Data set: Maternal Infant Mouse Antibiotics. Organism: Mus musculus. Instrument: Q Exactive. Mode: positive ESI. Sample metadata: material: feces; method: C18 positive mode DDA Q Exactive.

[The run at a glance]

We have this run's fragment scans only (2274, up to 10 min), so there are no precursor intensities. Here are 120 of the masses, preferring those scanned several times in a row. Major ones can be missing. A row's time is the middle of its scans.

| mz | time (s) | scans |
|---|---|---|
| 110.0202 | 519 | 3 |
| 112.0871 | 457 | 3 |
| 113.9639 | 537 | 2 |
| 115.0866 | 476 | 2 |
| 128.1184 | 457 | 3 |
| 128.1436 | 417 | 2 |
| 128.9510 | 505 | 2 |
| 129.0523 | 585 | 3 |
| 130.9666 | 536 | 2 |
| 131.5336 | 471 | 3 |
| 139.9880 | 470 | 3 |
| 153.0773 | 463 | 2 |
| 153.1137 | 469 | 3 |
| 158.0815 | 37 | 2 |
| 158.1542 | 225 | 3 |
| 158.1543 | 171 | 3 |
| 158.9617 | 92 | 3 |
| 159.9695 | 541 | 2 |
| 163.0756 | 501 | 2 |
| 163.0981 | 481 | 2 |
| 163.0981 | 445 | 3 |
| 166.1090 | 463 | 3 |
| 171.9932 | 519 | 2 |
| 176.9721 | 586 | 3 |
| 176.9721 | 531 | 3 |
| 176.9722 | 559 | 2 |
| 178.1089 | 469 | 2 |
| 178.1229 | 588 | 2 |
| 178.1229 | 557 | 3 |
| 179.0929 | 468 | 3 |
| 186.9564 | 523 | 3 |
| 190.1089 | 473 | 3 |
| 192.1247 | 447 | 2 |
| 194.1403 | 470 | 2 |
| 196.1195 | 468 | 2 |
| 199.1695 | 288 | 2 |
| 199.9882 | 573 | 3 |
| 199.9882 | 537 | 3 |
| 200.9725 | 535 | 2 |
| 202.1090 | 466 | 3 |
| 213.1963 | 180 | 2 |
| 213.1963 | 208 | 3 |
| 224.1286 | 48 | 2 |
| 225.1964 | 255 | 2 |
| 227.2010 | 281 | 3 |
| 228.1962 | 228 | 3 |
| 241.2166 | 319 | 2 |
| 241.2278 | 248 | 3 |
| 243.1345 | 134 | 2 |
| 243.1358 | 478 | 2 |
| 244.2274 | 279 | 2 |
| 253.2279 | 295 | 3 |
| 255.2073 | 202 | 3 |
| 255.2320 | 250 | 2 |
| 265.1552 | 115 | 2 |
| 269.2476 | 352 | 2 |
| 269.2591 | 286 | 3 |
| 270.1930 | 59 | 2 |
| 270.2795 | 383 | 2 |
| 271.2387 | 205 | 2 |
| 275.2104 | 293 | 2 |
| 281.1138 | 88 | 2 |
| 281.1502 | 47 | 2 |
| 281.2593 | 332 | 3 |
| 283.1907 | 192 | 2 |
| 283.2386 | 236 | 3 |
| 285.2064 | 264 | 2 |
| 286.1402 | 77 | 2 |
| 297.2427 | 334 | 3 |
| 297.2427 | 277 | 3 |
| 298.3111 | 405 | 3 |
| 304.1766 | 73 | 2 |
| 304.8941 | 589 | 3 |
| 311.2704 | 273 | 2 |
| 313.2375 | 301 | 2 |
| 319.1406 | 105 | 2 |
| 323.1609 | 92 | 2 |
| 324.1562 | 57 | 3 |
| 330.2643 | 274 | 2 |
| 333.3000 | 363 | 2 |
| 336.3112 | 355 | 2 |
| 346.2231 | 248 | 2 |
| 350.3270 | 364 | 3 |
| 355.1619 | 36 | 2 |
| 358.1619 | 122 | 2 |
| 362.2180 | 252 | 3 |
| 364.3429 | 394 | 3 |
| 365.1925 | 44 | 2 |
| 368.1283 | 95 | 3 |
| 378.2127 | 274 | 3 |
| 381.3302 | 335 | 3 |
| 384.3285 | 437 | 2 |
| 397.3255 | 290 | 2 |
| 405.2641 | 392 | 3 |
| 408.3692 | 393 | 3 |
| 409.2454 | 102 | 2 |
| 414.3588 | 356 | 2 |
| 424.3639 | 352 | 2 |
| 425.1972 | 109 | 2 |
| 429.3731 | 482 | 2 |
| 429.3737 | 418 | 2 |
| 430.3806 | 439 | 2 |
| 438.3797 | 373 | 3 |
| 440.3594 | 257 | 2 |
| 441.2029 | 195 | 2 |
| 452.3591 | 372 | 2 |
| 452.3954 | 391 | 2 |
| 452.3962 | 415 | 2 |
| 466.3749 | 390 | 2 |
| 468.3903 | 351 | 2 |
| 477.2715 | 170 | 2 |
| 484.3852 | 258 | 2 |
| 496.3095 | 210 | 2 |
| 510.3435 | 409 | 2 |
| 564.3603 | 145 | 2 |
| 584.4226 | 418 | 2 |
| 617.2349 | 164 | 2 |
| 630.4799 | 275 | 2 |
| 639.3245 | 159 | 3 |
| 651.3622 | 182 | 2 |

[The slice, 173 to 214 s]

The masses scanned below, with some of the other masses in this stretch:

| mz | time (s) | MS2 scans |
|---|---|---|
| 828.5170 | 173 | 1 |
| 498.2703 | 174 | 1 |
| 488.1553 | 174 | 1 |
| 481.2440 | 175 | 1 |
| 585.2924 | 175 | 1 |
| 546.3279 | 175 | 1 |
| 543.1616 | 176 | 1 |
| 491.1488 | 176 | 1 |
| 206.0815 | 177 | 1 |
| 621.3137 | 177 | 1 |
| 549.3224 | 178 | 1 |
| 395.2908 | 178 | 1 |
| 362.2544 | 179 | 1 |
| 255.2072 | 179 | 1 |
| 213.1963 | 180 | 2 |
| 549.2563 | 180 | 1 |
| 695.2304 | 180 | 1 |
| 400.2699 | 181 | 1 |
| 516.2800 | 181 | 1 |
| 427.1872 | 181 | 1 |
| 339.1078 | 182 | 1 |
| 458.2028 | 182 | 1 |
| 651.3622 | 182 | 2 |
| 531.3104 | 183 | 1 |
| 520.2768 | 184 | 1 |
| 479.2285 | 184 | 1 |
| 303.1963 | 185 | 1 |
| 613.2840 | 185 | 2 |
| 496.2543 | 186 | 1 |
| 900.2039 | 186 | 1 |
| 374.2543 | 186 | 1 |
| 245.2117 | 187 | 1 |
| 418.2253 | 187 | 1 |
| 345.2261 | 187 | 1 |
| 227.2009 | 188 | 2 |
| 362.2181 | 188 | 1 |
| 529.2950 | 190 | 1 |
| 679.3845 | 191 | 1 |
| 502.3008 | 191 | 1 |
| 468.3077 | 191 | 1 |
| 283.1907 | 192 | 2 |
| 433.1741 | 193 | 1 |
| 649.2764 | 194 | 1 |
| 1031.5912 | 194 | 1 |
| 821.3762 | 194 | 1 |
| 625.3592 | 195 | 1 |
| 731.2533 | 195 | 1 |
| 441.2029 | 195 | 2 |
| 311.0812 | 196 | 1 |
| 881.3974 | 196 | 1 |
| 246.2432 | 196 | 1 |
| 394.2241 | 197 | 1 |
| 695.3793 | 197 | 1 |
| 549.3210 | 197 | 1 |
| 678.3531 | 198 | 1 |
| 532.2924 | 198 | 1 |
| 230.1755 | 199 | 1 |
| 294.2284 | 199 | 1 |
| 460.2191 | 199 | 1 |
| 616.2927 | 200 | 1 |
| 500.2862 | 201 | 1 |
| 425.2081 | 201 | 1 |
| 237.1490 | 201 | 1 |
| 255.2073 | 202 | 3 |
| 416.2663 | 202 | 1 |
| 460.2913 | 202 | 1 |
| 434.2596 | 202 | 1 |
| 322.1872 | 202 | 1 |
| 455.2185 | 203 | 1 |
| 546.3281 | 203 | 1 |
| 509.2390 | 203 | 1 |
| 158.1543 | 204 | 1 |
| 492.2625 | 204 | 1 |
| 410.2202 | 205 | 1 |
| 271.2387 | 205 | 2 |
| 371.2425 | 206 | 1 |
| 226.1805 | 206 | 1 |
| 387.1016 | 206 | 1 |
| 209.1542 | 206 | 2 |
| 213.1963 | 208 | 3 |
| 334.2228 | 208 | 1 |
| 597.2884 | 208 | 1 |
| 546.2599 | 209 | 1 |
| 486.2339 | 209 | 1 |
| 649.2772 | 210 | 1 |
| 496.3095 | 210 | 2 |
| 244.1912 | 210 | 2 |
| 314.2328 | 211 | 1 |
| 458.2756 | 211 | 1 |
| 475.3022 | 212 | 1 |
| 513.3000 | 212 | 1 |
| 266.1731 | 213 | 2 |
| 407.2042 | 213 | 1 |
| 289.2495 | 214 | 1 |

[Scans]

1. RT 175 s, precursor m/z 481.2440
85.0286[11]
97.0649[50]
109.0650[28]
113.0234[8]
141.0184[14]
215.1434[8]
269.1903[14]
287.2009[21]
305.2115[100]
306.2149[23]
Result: C25H37O9+; most likely C25H36O9 as [M+H]+. No structure assigned.
Assigned peaks: m/z 305.2115 C19H29O3+ | m/z 287.2009 C19H27O2+ | m/z 269.1903 C19H25O+ | m/z 215.1434 C15H19O+ | m/z 141.0184 C6H5O4+ | m/z 113.0234 C5H5O3+ | m/z 109.0650 C7H9O+ | m/z 97.0649 C6H9O+ | m/z 85.0286 C4H5O2+

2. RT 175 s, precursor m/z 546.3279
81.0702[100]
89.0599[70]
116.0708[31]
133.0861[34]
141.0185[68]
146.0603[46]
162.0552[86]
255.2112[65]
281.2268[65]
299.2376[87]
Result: Ion formula probably C27H48NO10+.
Assigned peaks: m/z 299.2376 C21H31O+ | m/z 281.2268 C21H29+ | m/z 255.2112 C19H27+ | m/z 162.0552 C9H8NO2+ | m/z 141.0185 C6H5O4+ | m/z 133.0861 C6H13O3+ | m/z 89.0599 C4H9O2+ | m/z 81.0702 C6H9+

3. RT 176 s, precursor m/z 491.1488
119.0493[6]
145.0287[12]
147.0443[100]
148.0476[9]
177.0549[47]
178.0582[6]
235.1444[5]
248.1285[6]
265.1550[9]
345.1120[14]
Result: C23H27N2O8S+; most likely C23H26N2O8S as [M+H]+. No structure assigned.
Structure candidates for C23H26N2O8S [M+H]+, most likely first: 0.17 COc1cc(C=CC(=O)NCCCCNC(=O)C=Cc2ccc(OS(=O)(=O)O)cc2)ccc1O (in silico) | 0.03 COc1cc(C=CC(=O)N(CCCCN)C(=O)C=Cc2ccc(OS(=O)(=O)O)cc2)ccc1O (in silico) | 0.80 none of these
Assigned peaks: m/z 265.1550 C14H21N2O3+ | m/z 248.1285 C14H18NO3+ | m/z 235.1444 C13H19N2O2+ | m/z 177.0549 C10H9O3+ | m/z 147.0443 C9H7O2+ | m/z 145.0287 C9H5O2+ | m/z 119.0493 C8H7O+

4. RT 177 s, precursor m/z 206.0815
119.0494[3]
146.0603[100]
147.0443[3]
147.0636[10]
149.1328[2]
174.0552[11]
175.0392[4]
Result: Reads as calcium adduct ion (CaC5H16N3O3+).

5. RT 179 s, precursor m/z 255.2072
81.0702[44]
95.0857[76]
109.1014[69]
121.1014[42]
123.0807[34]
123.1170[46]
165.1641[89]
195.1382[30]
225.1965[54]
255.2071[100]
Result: Ion formula probably C14H27N2O2+.
Assigned peaks: m/z 255.2071 C14H27N2O2+ (precursor) | m/z 225.1965 C13H25N2O+ (loss of CH2O) | m/z 195.1382 C12H19O2+ (loss of C2H8N2) | m/z 165.1641 C12H21+ (loss of C2H6N2O2) | m/z 123.1170 C9H15+ | m/z 123.0807 C8H11O+ | m/z 121.1014 C9H13+ | m/z 109.1014 C8H13+ | m/z 95.0857 C7H11+ | m/z 81.0702 C6H9+

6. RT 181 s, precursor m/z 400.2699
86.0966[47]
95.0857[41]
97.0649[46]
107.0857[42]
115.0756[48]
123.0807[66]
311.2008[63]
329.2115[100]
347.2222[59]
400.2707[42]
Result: Ion formula probably C21H38NO6+.
Assigned peaks: m/z 400.2707 C21H38NO6+ (precursor) | m/z 347.2222 C21H31O4+ (loss of 2 H2O + NH3) | m/z 329.2115 C21H29O3+ | m/z 311.2008 C21H27O2+ | m/z 123.0807 C8H11O+ | m/z 115.0756 C6H11O2+ | m/z 107.0857 C8H11+ | m/z 97.0649 C6H9O+ | m/z 95.0857 C7H11+ | m/z 86.0966 C5H12N+

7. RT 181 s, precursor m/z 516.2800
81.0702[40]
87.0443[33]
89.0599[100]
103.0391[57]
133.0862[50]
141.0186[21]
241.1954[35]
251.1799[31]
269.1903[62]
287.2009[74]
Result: Low-mass fragments fit 141.0186 C6H5O4+, 133.0862 C6H13O3+, 103.0391 C4H7O3+, 89.0599 C4H9O2+, 87.0443 C4H7O2+, 81.0702 C6H9+. Often a marker: 133.0862 (polyethylene glycol unit), 89.0599 (polyethylene glycol unit); isomers are possible. Ranked ion formulas (unconfirmed): C25H42NO10+, score 0.17.

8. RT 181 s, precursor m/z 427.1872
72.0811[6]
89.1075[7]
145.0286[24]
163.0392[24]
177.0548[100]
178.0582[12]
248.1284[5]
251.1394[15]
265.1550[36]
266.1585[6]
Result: C23H27N2O6+; most likely C23H26N2O6 as [M+H]+. No structure assigned.
Structure candidates for C23H26N2O6 [M+H]+, most likely first: 0.20 COc1cc(C=CC(=O)NCCCCNC(=O)C=Cc2ccc(O)c(O)c2)ccc1O (in silico) | 0.80 none of these
Assigned peaks: m/z 265.1550 C14H21N2O3+ | m/z 251.1394 C13H19N2O3+ | m/z 248.1284 C14H18NO3+ | m/z 177.0548 C10H9O3+ | m/z 163.0392 C9H7O3+ | m/z 145.0286 C9H5O2+ | m/z 89.1075 C4H13N2+ | m/z 72.0811 C4H10N+

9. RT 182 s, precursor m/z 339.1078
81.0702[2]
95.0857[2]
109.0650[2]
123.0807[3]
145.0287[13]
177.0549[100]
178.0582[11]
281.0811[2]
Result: Ion formula probably C16H19O8+.
Assigned peaks: m/z 177.0549 C10H9O3+ | m/z 145.0287 C9H5O2+

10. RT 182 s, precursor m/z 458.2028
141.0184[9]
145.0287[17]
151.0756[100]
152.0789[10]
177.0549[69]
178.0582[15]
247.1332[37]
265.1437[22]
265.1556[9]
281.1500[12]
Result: C21H32NO10+; most likely C21H28O10 as [M+NH4]+. No structure assigned.
Assigned peaks: m/z 265.1437 C15H21O4+ | m/z 247.1332 C15H19O3+ | m/z 177.0549 C10H9O3+ | m/z 151.0756 C9H11O2+ | m/z 145.0287 C9H5O2+ | m/z 141.0184 C6H5O4+

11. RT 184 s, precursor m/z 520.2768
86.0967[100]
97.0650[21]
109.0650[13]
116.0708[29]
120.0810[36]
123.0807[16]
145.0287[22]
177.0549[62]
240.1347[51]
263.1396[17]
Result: C25H38N5O7+; most likely C25H37N5O7 as [M+H]+. No structure assigned.
Assigned peaks: m/z 263.1396 C14H19N2O3+ | m/z 240.1347 C11H18N3O3+ | m/z 177.0549 C10H9O3+ | m/z 145.0287 C9H5O2+ | m/z 123.0807 C8H11O+ | m/z 120.0810 C8H10N+ | m/z 116.0708 C5H10NO2+ | m/z 109.0650 C7H9O+ | m/z 97.0650 C6H9O+ | m/z 86.0967 C5H12N+

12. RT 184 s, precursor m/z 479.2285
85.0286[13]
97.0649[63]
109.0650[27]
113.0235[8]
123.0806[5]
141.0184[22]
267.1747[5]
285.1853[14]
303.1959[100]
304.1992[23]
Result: C25H35O9+; most likely C25H34O9 as [M+H]+. No structure assigned.
Structure candidates for C25H34O9 [M+H]+, most likely first: 0.07 4-Hadg, CC12CCC3C(CCC4=C(OC5OC(C(=O)O)C(O)C(O)C5O)C(=O)CCC43C)C1CCC2=O | 0.03 CC12CCC(=O)C=C1CCC1C2CCC2(C)C(OC3OC(C(=O)O)C(O)C(O)C3O)C(=O)CC12 (in silico) | 0.90 none of these
Assigned peaks: m/z 303.1959 C19H27O3+ | m/z 285.1853 C19H25O2+ | m/z 267.1747 C19H23O+ | m/z 141.0184 C6H5O4+ | m/z 123.0806 C8H11O+ | m/z 113.0235 C5H5O3+ | m/z 109.0650 C7H9O+ | m/z 97.0649 C6H9O+ | m/z 85.0286 C4H5O2+

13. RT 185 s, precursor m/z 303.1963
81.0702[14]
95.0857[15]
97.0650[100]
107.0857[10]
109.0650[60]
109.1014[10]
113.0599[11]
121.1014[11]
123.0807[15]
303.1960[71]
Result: C19H27O3+; most likely C19H26O3 as [M+H]+. No structure assigned.
Structure candidates for C19H26O3 [M+H]+, most likely first: 0.10 Testololactone, CC12CCC3C(CCC4=CC(=O)CCC43C)C1CCC(=O)O2 | 0.07 16alpha-hydroxyandrost-4-ene-3,17-dione, CC12CCC3C(CCC4=CC(=O)CCC43C)C1CC(O)C2=O | 0.03 CC12CCC3C(CCC4=CC(=O)CCC43C)C1CC(=O)OC2 | 0.03 CC1CC2=CC(=O)CCC2(C)C2CCC3(C)C(=O)OCC3C12 | 0.77 none of these
Assigned peaks: m/z 303.1960 C19H27O3+ (precursor) | m/z 123.0807 C8H11O+ | m/z 121.1014 C9H13+ | m/z 113.0599 C6H9O2+ | m/z 109.1014 C8H13+ | m/z 109.0650 C7H9O+ | m/z 107.0857 C8H11+ | m/z 97.0650 C6H9O+ | m/z 95.0857 C7H11+ | m/z 81.0702 C6H9+

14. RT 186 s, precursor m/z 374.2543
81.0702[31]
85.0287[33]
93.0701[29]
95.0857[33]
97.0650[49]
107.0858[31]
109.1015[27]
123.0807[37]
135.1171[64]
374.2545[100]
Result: [M+H]+ of CAR 12:1;O2, C19H35NO6 (rule-based lipid annotation).
Assigned peaks: m/z 374.2545 C19H36NO6+ (precursor) | m/z 135.1171 C10H15+ | m/z 123.0807 C8H11O+ | m/z 109.1015 C8H13+ | m/z 107.0858 C8H11+ | m/z 97.0650 C6H9O+ | m/z 95.0857 C7H11+ | m/z 93.0701 C7H9+ | m/z 85.0287 C4H5O2+ | m/z 81.0702 C6H9+

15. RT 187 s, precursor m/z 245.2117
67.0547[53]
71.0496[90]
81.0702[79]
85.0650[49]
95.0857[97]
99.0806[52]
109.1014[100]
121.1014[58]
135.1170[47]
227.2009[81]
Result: C14H29O3+; most likely C14H28O3 as [M+H]+. No structure assigned.
Assigned peaks: m/z 227.2009 C14H27O2+ (loss of H2O) | m/z 121.1014 C9H13+ | m/z 109.1014 C8H13+ | m/z 99.0806 C6H11O+ | m/z 95.0857 C7H11+ | m/z 85.0650 C5H9O+ | m/z 81.0702 C6H9+ | m/z 71.0496 C4H7O+ | m/z 67.0547 C5H7+

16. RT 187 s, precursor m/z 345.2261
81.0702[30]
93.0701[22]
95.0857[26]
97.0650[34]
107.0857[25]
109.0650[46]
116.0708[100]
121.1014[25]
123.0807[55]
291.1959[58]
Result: Ion formula C18H33O6+; adduct and structure open.
Assigned peaks: m/z 291.1959 C18H27O3+ (loss of 3 H2O) | m/z 123.0807 C8H11O+ | m/z 121.1014 C9H13+ | m/z 109.0650 C7H9O+ | m/z 107.0857 C8H11+ | m/z 97.0650 C6H9O+ | m/z 95.0857 C7H11+ | m/z 93.0701 C7H9+ | m/z 81.0702 C6H9+

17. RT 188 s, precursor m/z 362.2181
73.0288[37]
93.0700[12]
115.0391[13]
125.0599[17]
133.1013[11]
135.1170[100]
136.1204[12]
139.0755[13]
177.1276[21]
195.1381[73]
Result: Level 3: related to the [M+NH4]+ ion of 2-[2-[(Z)-pent-2-enyl]-3-[3,4,5-trihydroxy-6-(hydroxymethyl)oxan-2-yl]oxycyclopentyl]acetic acid, CCC=CCC1C(CC(=O)O)CCC1OC1OC(CO)C(O)C(O)C1O, with -CH2O (-30.0106 Da). That gives C17H28O7 ([M+NH4]+). The link is tentative.
Assigned peaks: m/z 195.1381 C12H19O2+ | m/z 177.1276 C12H17O+ | m/z 139.0755 C8H11O2+ | m/z 135.1170 C10H15+ | m/z 133.1013 C10H13+ | m/z 125.0599 C7H9O2+ | m/z 115.0391 C5H7O3+ | m/z 93.0700 C7H9+

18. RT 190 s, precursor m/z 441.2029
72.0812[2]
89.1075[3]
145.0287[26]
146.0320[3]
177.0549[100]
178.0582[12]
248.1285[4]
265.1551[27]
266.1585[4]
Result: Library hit: Diferuloyl putrescine; C24H28N2O6; [M+H]+; COc1cc(C=CC(=O)NCCCCNC(=O)C=Cc2ccc(O)c(OC)c2)ccc1O.
Assigned peaks: m/z 265.1551 C14H21N2O3+ from *NCCCCNC(=O)C=Cc1ccc(O)c(OC)c1 | m/z 248.1285 C14H18NO3+ from *CCCCNC(=O)C=Cc1ccc(O)c(OC)c1 | m/z 177.0549 C10H9O3+ feruloyl acylium | m/z 145.0287 C9H5O2+

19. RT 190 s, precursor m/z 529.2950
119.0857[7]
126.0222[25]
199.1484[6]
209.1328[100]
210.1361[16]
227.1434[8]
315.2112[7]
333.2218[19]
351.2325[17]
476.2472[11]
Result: C26H45N2O7S+; most likely C26H41NO7S as [M+NH4]+. No structure assigned. Likely class: Steroids and steroid derivatives.
Assigned peaks: m/z 476.2472 C26H38NO5S+ (loss of 2 H2O + NH3) | m/z 227.1434 C16H19O+ | m/z 199.1484 C15H19+ | m/z 126.0222 C2H8NO3S+ | m/z 119.0857 C9H11+

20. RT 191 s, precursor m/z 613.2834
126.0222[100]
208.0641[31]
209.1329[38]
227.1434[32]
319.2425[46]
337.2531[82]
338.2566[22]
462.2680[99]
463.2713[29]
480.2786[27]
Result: C26H49N2O10S2+; most likely C26H45NO10S2 as [M+NH4]+. No structure assigned.
Structure candidates for C26H45NO10S2 [M+NH4]+, most likely first: 0.14 CC(CCC(=O)NCCS(=O)(=O)O)C1CCC2C3C(OS(=O)(=O)O)C(O)C4CC(O)CCC4(C)C3CCC12C | 0.86 none of these
Assigned peaks: m/z 227.1434 C16H19O+ | m/z 208.0641 C7H14NO4S+ | m/z 126.0222 C2H8NO3S+

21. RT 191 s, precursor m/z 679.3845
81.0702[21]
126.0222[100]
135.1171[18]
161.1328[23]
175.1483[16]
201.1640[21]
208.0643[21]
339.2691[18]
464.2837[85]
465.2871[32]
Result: C32H59N2O11S+; most likely C32H55NO11S as [M+NH4]+. No structure assigned. Likely class: Steroids and steroid derivatives.
Structure candidates for C32H55NO11S [M+NH4]+, most likely first: 0.09 CC(CCC(=O)NCCS(=O)(=O)O)C1CCC2C3C(O)CC4CC(OC5OC(CO)C(O)C(O)C5O)CCC4(C)C3CCC12C (in silico) | 0.03 CC(CCC(=O)NCCS(=O)(=O)O)C1CCC2C3C(OC4OC(CO)C(O)C(O)C4O)CC4CC(O)CCC4(C)C3CCC12C (in silico) | 0.88 none of these
Assigned peaks: m/z 339.2691 C24H35O+ | m/z 208.0643 C7H14NO4S+ | m/z 201.1640 C15H21+ | m/z 175.1483 C13H19+ | m/z 161.1328 C12H17+ | m/z 135.1171 C10H15+ | m/z 126.0222 C2H8NO3S+ | m/z 81.0702 C6H9+

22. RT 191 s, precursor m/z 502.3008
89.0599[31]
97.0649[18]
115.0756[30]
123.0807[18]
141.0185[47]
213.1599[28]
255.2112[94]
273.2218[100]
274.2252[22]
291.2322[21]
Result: C25H44NO9+; most likely C25H40O9 as [M+NH4]+. No structure assigned.
Assigned peaks: m/z 291.2322 C19H31O2+ | m/z 273.2218 C19H29O+ | m/z 255.2112 C19H27+ | m/z 141.0185 C6H5O4+ | m/z 123.0807 C8H11O+ | m/z 115.0756 C6H11O2+ | m/z 97.0649 C6H9O+ | m/z 89.0599 C4H9O2+

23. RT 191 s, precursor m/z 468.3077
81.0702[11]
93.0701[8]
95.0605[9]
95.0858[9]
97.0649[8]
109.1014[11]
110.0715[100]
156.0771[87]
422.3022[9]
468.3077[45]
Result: C24H42N3O6+; most likely C24H41N3O6 as [M+H]+. No structure assigned. Likely class: Carboxylic acids and derivatives.
Assigned peaks: m/z 468.3077 C24H42N3O6+ (precursor) | m/z 422.3022 C23H40N3O4+ (loss of CH2O2) | m/z 156.0771 C6H10N3O2+ | m/z 110.0715 C5H8N3+ | m/z 109.1014 C8H13+ | m/z 97.0649 C6H9O+ | m/z 95.0858 C7H11+ | m/z 95.0605 C5H7N2+ | m/z 93.0701 C7H9+ | m/z 81.0702 C6H9+

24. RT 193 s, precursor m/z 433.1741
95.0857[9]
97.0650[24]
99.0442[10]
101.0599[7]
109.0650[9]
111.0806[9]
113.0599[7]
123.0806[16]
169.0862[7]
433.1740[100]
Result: C23H26N2NaO5+; most likely C23H26N2O5 as [M+Na]+. No structure assigned. Another ion of the same compound would help confirm this.
Assigned peaks: m/z 433.1740 C23H26N2NaO5+ (precursor) | m/z 169.0862 C9H13O3+ | m/z 123.0806 C8H11O+ | m/z 113.0599 C6H9O2+ | m/z 111.0806 C7H11O+ | m/z 109.0650 C7H9O+ | m/z 101.0599 C5H9O2+ | m/z 99.0442 C5H7O2+ | m/z 97.0650 C6H9O+ | m/z 95.0857 C7H11+

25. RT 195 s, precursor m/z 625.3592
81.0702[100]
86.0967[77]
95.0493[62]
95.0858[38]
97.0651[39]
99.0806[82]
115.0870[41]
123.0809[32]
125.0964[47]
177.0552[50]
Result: Ion formula probably C34H49N4O7+. This spectrum alone may not be enough to confirm it.
Assigned peaks: m/z 177.0552 C10H9O3+ | m/z 125.0964 C8H13O+ | m/z 123.0809 C8H11O+ | m/z 115.0870 C5H11N2O+ | m/z 99.0806 C6H11O+ | m/z 97.0651 C6H9O+ | m/z 95.0858 C7H11+ | m/z 95.0493 C6H7O+ | m/z 86.0967 C5H12N+ | m/z 81.0702 C6H9+

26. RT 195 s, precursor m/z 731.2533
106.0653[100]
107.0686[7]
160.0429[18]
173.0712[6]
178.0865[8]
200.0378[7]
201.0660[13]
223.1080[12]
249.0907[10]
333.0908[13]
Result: Ion formula C33H43N6O9S2+; adduct and structure open.
Assigned peaks: m/z 223.1080 C11H15N2O3+ | m/z 200.0378 C8H10NO3S+ | m/z 178.0865 C10H12NO2+ | m/z 173.0712 C10H9N2O+ | m/z 160.0429 C6H10NO2S+ | m/z 106.0653 C7H8N+

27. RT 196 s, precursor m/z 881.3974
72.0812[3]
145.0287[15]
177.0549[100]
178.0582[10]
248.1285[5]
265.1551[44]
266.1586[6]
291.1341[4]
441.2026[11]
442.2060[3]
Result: Elutes with scan 18, and together they fit one molecule, C24H28N2O6, as [M+H]+ there and [2M+H]+ here. So this ion is probably C48H57N4O12+.
Assigned peaks: m/z 441.2026 C24H29N2O6+ | m/z 291.1341 C15H19N2O4+ | m/z 265.1551 C14H21N2O3+ | m/z 248.1285 C14H18NO3+ | m/z 177.0549 C10H9O3+ | m/z 145.0287 C9H5O2+

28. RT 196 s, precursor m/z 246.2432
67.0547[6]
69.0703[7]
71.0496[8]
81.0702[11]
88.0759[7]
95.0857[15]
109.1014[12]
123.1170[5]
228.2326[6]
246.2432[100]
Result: Ion formula C14H32NO2+; adduct and structure open.
Assigned peaks: m/z 246.2432 C14H32NO2+ (precursor) | m/z 228.2326 C14H30NO+ (loss of H2O) | m/z 123.1170 C9H15+ | m/z 109.1014 C8H13+ | m/z 95.0857 C7H11+ | m/z 81.0702 C6H9+ | m/z 71.0496 C4H7O+ | m/z 69.0703 C5H9+ | m/z 67.0547 C5H7+

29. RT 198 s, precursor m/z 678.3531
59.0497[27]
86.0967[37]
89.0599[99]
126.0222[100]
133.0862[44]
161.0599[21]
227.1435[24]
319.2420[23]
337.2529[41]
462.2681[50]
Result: Ion formula probably C32H56NO12S+.
Structure candidates for C32H55NO12S [M+H]+, most likely first: 0.14 CC(CCC(=O)NCCS(=O)(=O)O)C1CCC2C3C(O)CC4CC(OC5OC(CO)C(O)C(O)C5O)CCC4(C)C3CC(O)C12C | 0.86 none of these
Assigned peaks: m/z 337.2529 C24H33O+ | m/z 319.2420 C24H31+ | m/z 227.1435 C16H19O+ | m/z 161.0599 C10H9O2+ | m/z 133.0862 C6H13O3+ | m/z 126.0222 C2H8NO3S+ | m/z 89.0599 C4H9O2+ | m/z 86.0967 C5H12N+ | m/z 59.0497 C3H7O+

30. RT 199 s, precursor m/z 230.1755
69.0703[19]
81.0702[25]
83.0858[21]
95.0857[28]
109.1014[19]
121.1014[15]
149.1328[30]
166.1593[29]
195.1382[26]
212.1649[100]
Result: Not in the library, but it fragments like Dodecanedioic acid (O=C(O)CCCCCCCCCCC(=O)O) offset by -0.9840 = +HN -O. That gives C12H23NO3 ([M+H]+). Treat the relationship as a lead only.
Assigned peaks: m/z 212.1649 C12H22NO2+ (loss of H2O) | m/z 195.1382 C12H19O2+ (loss of H2O + NH3) | m/z 166.1593 C11H20N+ (loss of CH2O2 + H2O) | m/z 149.1328 C11H17+ | m/z 121.1014 C9H13+ | m/z 109.1014 C8H13+ | m/z 95.0857 C7H11+ | m/z 83.0858 C6H11+ | m/z 81.0702 C6H9+ | m/z 69.0703 C5H9+

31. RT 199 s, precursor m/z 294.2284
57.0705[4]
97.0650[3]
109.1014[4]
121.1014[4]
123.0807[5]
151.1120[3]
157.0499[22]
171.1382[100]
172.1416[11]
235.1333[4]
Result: C14H32NO5+; most likely C14H28O5 as [M+NH4]+. No structure assigned. Much of the strong signal is not assigned to this ion.

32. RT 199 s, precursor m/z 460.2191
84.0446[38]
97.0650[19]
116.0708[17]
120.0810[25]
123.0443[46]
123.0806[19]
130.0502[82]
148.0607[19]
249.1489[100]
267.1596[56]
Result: Ion formula C21H34NO10+; adduct and structure open.
Assigned peaks: m/z 267.1596 C15H23O4+ | m/z 249.1489 C15H21O3+ | m/z 123.0806 C8H11O+ | m/z 123.0443 C7H7O2+ | m/z 97.0650 C6H9O+

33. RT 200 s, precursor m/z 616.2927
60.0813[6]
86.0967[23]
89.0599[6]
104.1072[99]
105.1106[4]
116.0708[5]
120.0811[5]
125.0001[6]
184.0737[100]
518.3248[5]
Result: Low-mass fragments fit 120.0811 C8H10N+, 116.0708 C5H10NO2+, 104.1072 C5H14NO+, 89.0599 C4H9O2+, 86.0967 C5H12N+, 60.0813 C3H10N+. Often a marker: 104.1072 (choline); isomers are possible.

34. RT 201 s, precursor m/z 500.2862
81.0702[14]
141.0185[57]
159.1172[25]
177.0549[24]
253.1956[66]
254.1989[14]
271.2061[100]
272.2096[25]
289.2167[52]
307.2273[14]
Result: C25H42NO9+; most likely C25H38O9 as [M+NH4]+. No structure assigned.
Assigned peaks: m/z 307.2273 C19H31O3+ | m/z 289.2167 C19H29O2+ | m/z 271.2061 C19H27O+ | m/z 253.1956 C19H25+ | m/z 177.0549 C10H9O3+ | m/z 159.1172 C12H15+ | m/z 141.0185 C6H5O4+ | m/z 81.0702 C6H9+

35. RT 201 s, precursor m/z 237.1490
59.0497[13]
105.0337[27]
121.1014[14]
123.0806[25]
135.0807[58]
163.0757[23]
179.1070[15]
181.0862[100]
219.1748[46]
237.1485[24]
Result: C14H21O3+; most likely C14H20O3 as [M+H]+. No structure assigned.
Assigned peaks: m/z 237.1485 C14H21O3+ (precursor) | m/z 181.0862 C10H13O3+ (loss of C4H8) | m/z 179.1070 C11H15O2+ (loss of C3H6O) | m/z 163.0757 C10H11O2+ (loss of C4H10O) | m/z 135.0807 C9H11O+ | m/z 123.0806 C8H11O+ | m/z 121.1014 C9H13+ | m/z 105.0337 C7H5O+ | m/z 59.0497 C3H7O+

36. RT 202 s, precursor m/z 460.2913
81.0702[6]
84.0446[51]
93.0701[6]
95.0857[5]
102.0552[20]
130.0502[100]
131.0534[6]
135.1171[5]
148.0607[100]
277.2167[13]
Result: C23H42NO8+; most likely C23H41NO8 as [M+H]+. No structure assigned.
Assigned peaks: m/z 277.2167 C18H29O2+ | m/z 148.0607 C5H10NO4+ | m/z 135.1171 C10H15+ | m/z 130.0502 C5H8NO3+ | m/z 102.0552 C4H8NO2+ | m/z 95.0857 C7H11+ | m/z 93.0701 C7H9+ | m/z 84.0446 C4H6NO+ | m/z 81.0702 C6H9+

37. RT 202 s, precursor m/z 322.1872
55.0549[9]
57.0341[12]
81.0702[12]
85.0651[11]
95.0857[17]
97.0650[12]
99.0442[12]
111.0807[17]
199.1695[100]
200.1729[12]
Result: C14H28NO7+; most likely C14H24O7 as [M+NH4]+. No structure assigned.
Assigned peaks: m/z 199.1695 C12H23O2+ | m/z 111.0807 C7H11O+ | m/z 99.0442 C5H7O2+ | m/z 97.0650 C6H9O+ | m/z 95.0857 C7H11+ | m/z 85.0651 C5H9O+ | m/z 81.0702 C6H9+ | m/z 57.0341 C3H5O+ | m/z 55.0549 C4H7+

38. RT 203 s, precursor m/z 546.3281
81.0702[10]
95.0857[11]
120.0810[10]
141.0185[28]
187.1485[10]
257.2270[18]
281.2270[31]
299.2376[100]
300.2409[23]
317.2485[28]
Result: C27H48NO10+; most likely C27H44O10 as [M+NH4]+. No structure assigned.
Assigned peaks: m/z 317.2485 C21H33O2+ | m/z 299.2376 C21H31O+ | m/z 281.2270 C21H29+ | m/z 257.2270 C19H29+ | m/z 187.1485 C14H19+ | m/z 141.0185 C6H5O4+ | m/z 95.0857 C7H11+ | m/z 81.0702 C6H9+

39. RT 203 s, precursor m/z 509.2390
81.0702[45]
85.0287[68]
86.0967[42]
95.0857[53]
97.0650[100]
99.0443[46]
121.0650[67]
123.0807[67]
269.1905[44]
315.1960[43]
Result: Low-mass fragments fit 123.0807 C8H11O+, 121.0650 C8H9O+, 99.0443 C5H7O2+, 97.0650 C6H9O+, 95.0857 C7H11+, 86.0967 C5H12N+, 85.0287 C4H5O2+, 81.0702 C6H9+. Often a marker: 86.0967 (leucine or isoleucine immonium); isomers are possible.

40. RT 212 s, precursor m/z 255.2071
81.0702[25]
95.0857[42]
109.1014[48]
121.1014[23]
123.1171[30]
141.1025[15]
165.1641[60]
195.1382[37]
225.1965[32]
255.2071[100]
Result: Ion formula probably C14H27N2O2+.
Assigned peaks: m/z 255.2071 C14H27N2O2+ (precursor) | m/z 225.1965 C13H25N2O+ (loss of CH2O) | m/z 195.1382 C12H19O2+ (loss of C2H8N2) | m/z 165.1641 C12H21+ (loss of C2H6N2O2) | m/z 141.1025 C7H13N2O+ | m/z 123.1171 C9H15+ | m/z 121.1014 C9H13+ | m/z 109.1014 C8H13+ | m/z 95.0857 C7H11+ | m/z 81.0702 C6H9+

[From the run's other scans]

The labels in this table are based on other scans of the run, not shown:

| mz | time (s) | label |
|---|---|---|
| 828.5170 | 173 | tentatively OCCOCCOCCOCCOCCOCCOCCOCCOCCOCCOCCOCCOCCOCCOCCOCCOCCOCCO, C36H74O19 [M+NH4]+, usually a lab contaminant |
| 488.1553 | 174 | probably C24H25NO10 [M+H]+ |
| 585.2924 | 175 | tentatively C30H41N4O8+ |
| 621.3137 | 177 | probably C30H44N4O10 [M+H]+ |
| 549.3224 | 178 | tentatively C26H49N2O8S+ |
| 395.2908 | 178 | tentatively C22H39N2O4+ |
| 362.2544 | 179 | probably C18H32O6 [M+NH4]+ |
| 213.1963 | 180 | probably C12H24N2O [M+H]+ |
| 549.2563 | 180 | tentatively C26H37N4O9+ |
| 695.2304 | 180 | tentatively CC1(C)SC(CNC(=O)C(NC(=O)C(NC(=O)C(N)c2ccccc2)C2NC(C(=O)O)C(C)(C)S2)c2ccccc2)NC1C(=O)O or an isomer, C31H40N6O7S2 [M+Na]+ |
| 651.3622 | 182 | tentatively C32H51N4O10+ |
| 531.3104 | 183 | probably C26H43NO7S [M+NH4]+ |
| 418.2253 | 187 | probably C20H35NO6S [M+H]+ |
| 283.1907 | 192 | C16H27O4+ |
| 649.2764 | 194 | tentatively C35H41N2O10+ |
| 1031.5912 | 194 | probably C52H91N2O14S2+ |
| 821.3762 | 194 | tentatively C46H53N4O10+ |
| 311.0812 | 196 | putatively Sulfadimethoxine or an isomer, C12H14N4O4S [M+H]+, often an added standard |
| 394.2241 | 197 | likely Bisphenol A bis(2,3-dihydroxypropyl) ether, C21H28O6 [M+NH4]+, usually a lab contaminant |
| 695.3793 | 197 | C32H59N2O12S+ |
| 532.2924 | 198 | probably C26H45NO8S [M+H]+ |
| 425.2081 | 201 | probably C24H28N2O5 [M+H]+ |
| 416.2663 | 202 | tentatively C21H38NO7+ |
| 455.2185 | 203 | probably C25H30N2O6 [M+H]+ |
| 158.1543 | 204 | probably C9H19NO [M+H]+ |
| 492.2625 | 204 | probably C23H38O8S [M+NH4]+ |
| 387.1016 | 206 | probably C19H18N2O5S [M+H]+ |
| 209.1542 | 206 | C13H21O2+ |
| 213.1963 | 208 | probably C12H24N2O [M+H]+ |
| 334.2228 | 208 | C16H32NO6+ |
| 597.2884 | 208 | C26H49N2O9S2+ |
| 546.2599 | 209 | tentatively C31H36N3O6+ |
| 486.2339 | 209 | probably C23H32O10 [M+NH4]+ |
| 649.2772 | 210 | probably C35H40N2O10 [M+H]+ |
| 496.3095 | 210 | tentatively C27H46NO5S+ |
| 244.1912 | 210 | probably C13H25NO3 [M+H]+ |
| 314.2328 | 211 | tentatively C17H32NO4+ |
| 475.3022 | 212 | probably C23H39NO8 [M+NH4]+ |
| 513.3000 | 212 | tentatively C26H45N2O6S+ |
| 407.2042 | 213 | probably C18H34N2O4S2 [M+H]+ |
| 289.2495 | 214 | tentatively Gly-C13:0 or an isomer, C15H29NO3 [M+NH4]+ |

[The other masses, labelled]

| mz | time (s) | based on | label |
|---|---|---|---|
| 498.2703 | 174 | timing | probably [M+NH4]+ of the molecule that gives 481.2440 (C25H36O9) |
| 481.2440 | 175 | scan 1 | probably C25H36O9 [M+H]+ |
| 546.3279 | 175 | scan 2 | tentatively C27H48NO10+ |
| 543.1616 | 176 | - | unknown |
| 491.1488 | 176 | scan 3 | probably C23H26N2O8S [M+H]+ |
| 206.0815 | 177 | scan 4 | probably a calcium adduct ion |
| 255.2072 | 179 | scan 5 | tentatively C14H27N2O2+ |
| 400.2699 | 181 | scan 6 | tentatively C21H38NO6+ |
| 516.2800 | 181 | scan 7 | unknown |
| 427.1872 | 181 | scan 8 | probably C23H26N2O6 [M+H]+ |
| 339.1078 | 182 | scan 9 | tentatively C16H19O8+ |
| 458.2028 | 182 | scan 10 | probably C21H28O10 [M+NH4]+ |
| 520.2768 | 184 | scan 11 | probably C25H37N5O7 [M+H]+ |
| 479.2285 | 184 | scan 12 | probably C25H34O9 [M+H]+ |
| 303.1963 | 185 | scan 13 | probably C19H26O3 [M+H]+ |
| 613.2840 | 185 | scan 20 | probably C26H45NO10S2 [M+NH4]+ |
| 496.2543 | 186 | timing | probably [M+NH4]+ of the molecule that gives 479.2285 (C25H34O9) |
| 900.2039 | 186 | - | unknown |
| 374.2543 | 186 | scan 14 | CAR 12:1;O2, C19H35NO6 [M+H]+ |
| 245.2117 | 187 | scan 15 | probably C14H28O3 [M+H]+ |
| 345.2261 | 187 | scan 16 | C18H33O6+ |
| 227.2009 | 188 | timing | probably [M+H-H2O]+ of the molecule that gives 245.2117 (C14H28O3) |
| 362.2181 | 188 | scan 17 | probably C17H28O7 [M+NH4]+ |
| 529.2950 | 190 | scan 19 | probably C26H41NO7S [M+NH4]+ |
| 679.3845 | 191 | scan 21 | probably C32H55NO11S [M+NH4]+ |
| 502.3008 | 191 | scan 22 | probably C25H40O9 [M+NH4]+ |
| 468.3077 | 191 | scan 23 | probably C24H41N3O6 [M+H]+ |
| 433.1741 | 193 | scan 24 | probably C23H26N2O5 [M+Na]+ |
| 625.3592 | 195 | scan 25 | tentatively C34H49N4O7+ |
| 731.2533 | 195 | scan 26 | C33H43N6O9S2+ |
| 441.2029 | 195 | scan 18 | putatively Diferuloyl putrescine, C24H28N2O6 [M+H]+ |
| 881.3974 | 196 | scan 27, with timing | probably [2M+H]+ of the molecule that gives 441.2029 (putatively Diferuloyl putrescine) |
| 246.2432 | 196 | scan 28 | C14H32NO2+ |
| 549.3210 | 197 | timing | probably [M+NH4]+ of the molecule that gives 532.2924 (C26H45NO8S) |
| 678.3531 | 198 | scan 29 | tentatively C32H56NO12S+ |
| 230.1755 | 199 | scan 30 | probably C12H23NO3 [M+H]+ |
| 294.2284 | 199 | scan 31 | probably C14H28O5 [M+NH4]+ (the spectrum may be mixed) |
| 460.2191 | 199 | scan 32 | C21H34NO10+ |
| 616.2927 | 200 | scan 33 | unknown |
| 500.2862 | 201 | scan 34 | probably C25H38O9 [M+NH4]+ |
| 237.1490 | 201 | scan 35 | probably C14H20O3 [M+H]+ |
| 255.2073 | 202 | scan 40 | tentatively C14H27N2O2+ |
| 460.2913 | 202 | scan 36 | probably C23H41NO8 [M+H]+ |
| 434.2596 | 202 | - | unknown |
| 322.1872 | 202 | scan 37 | probably C14H24O7 [M+NH4]+ |
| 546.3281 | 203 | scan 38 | probably C27H44O10 [M+NH4]+ |
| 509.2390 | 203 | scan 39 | unknown |
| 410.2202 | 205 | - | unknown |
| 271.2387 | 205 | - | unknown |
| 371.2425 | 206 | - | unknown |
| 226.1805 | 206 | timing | probably [M+H-H2O]+ of the molecule that gives 244.1912 (C13H25NO3) |
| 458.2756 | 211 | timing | probably [M+H]+ of the molecule that gives 475.3022 (C23H39NO8) |
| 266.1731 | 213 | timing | probably [M+Na]+ of the molecule that gives 244.1912 (C13H25NO3) |

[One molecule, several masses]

- At 175 s, 2 masses probably come from one molecule, C25H36O9: 481.2440 [M+H]+ and 498.2703 [M+NH4]+.
- At 184 s, 2 masses probably come from one molecule, C25H34O9: 479.2285 [M+H]+ and 496.2543 [M+NH4]+.
- At 187 s, 2 masses probably come from one molecule, C14H28O3: 245.2117 [M+H]+ and 227.2009 [M+H-H2O]+.
- At 195 s, 2 masses probably come from one molecule, putatively Diferuloyl putrescine (C24H28N2O6): 441.2029 [M+H]+ and 881.3974 [2M+H]+.
- At 198 s, 2 masses probably come from one molecule, C26H45NO8S: 532.2924 [M+H]+ and 549.3210 [M+NH4]+.
- At 210 s, 3 masses probably come from one molecule, C13H25NO3: 244.1912 [M+H]+, 266.1731 [M+Na]+ and 226.1805 [M+H-H2O]+.
- At 212 s, 2 masses probably come from one molecule, C23H39NO8: 475.3022 [M+NH4]+ and 458.2756 [M+H]+.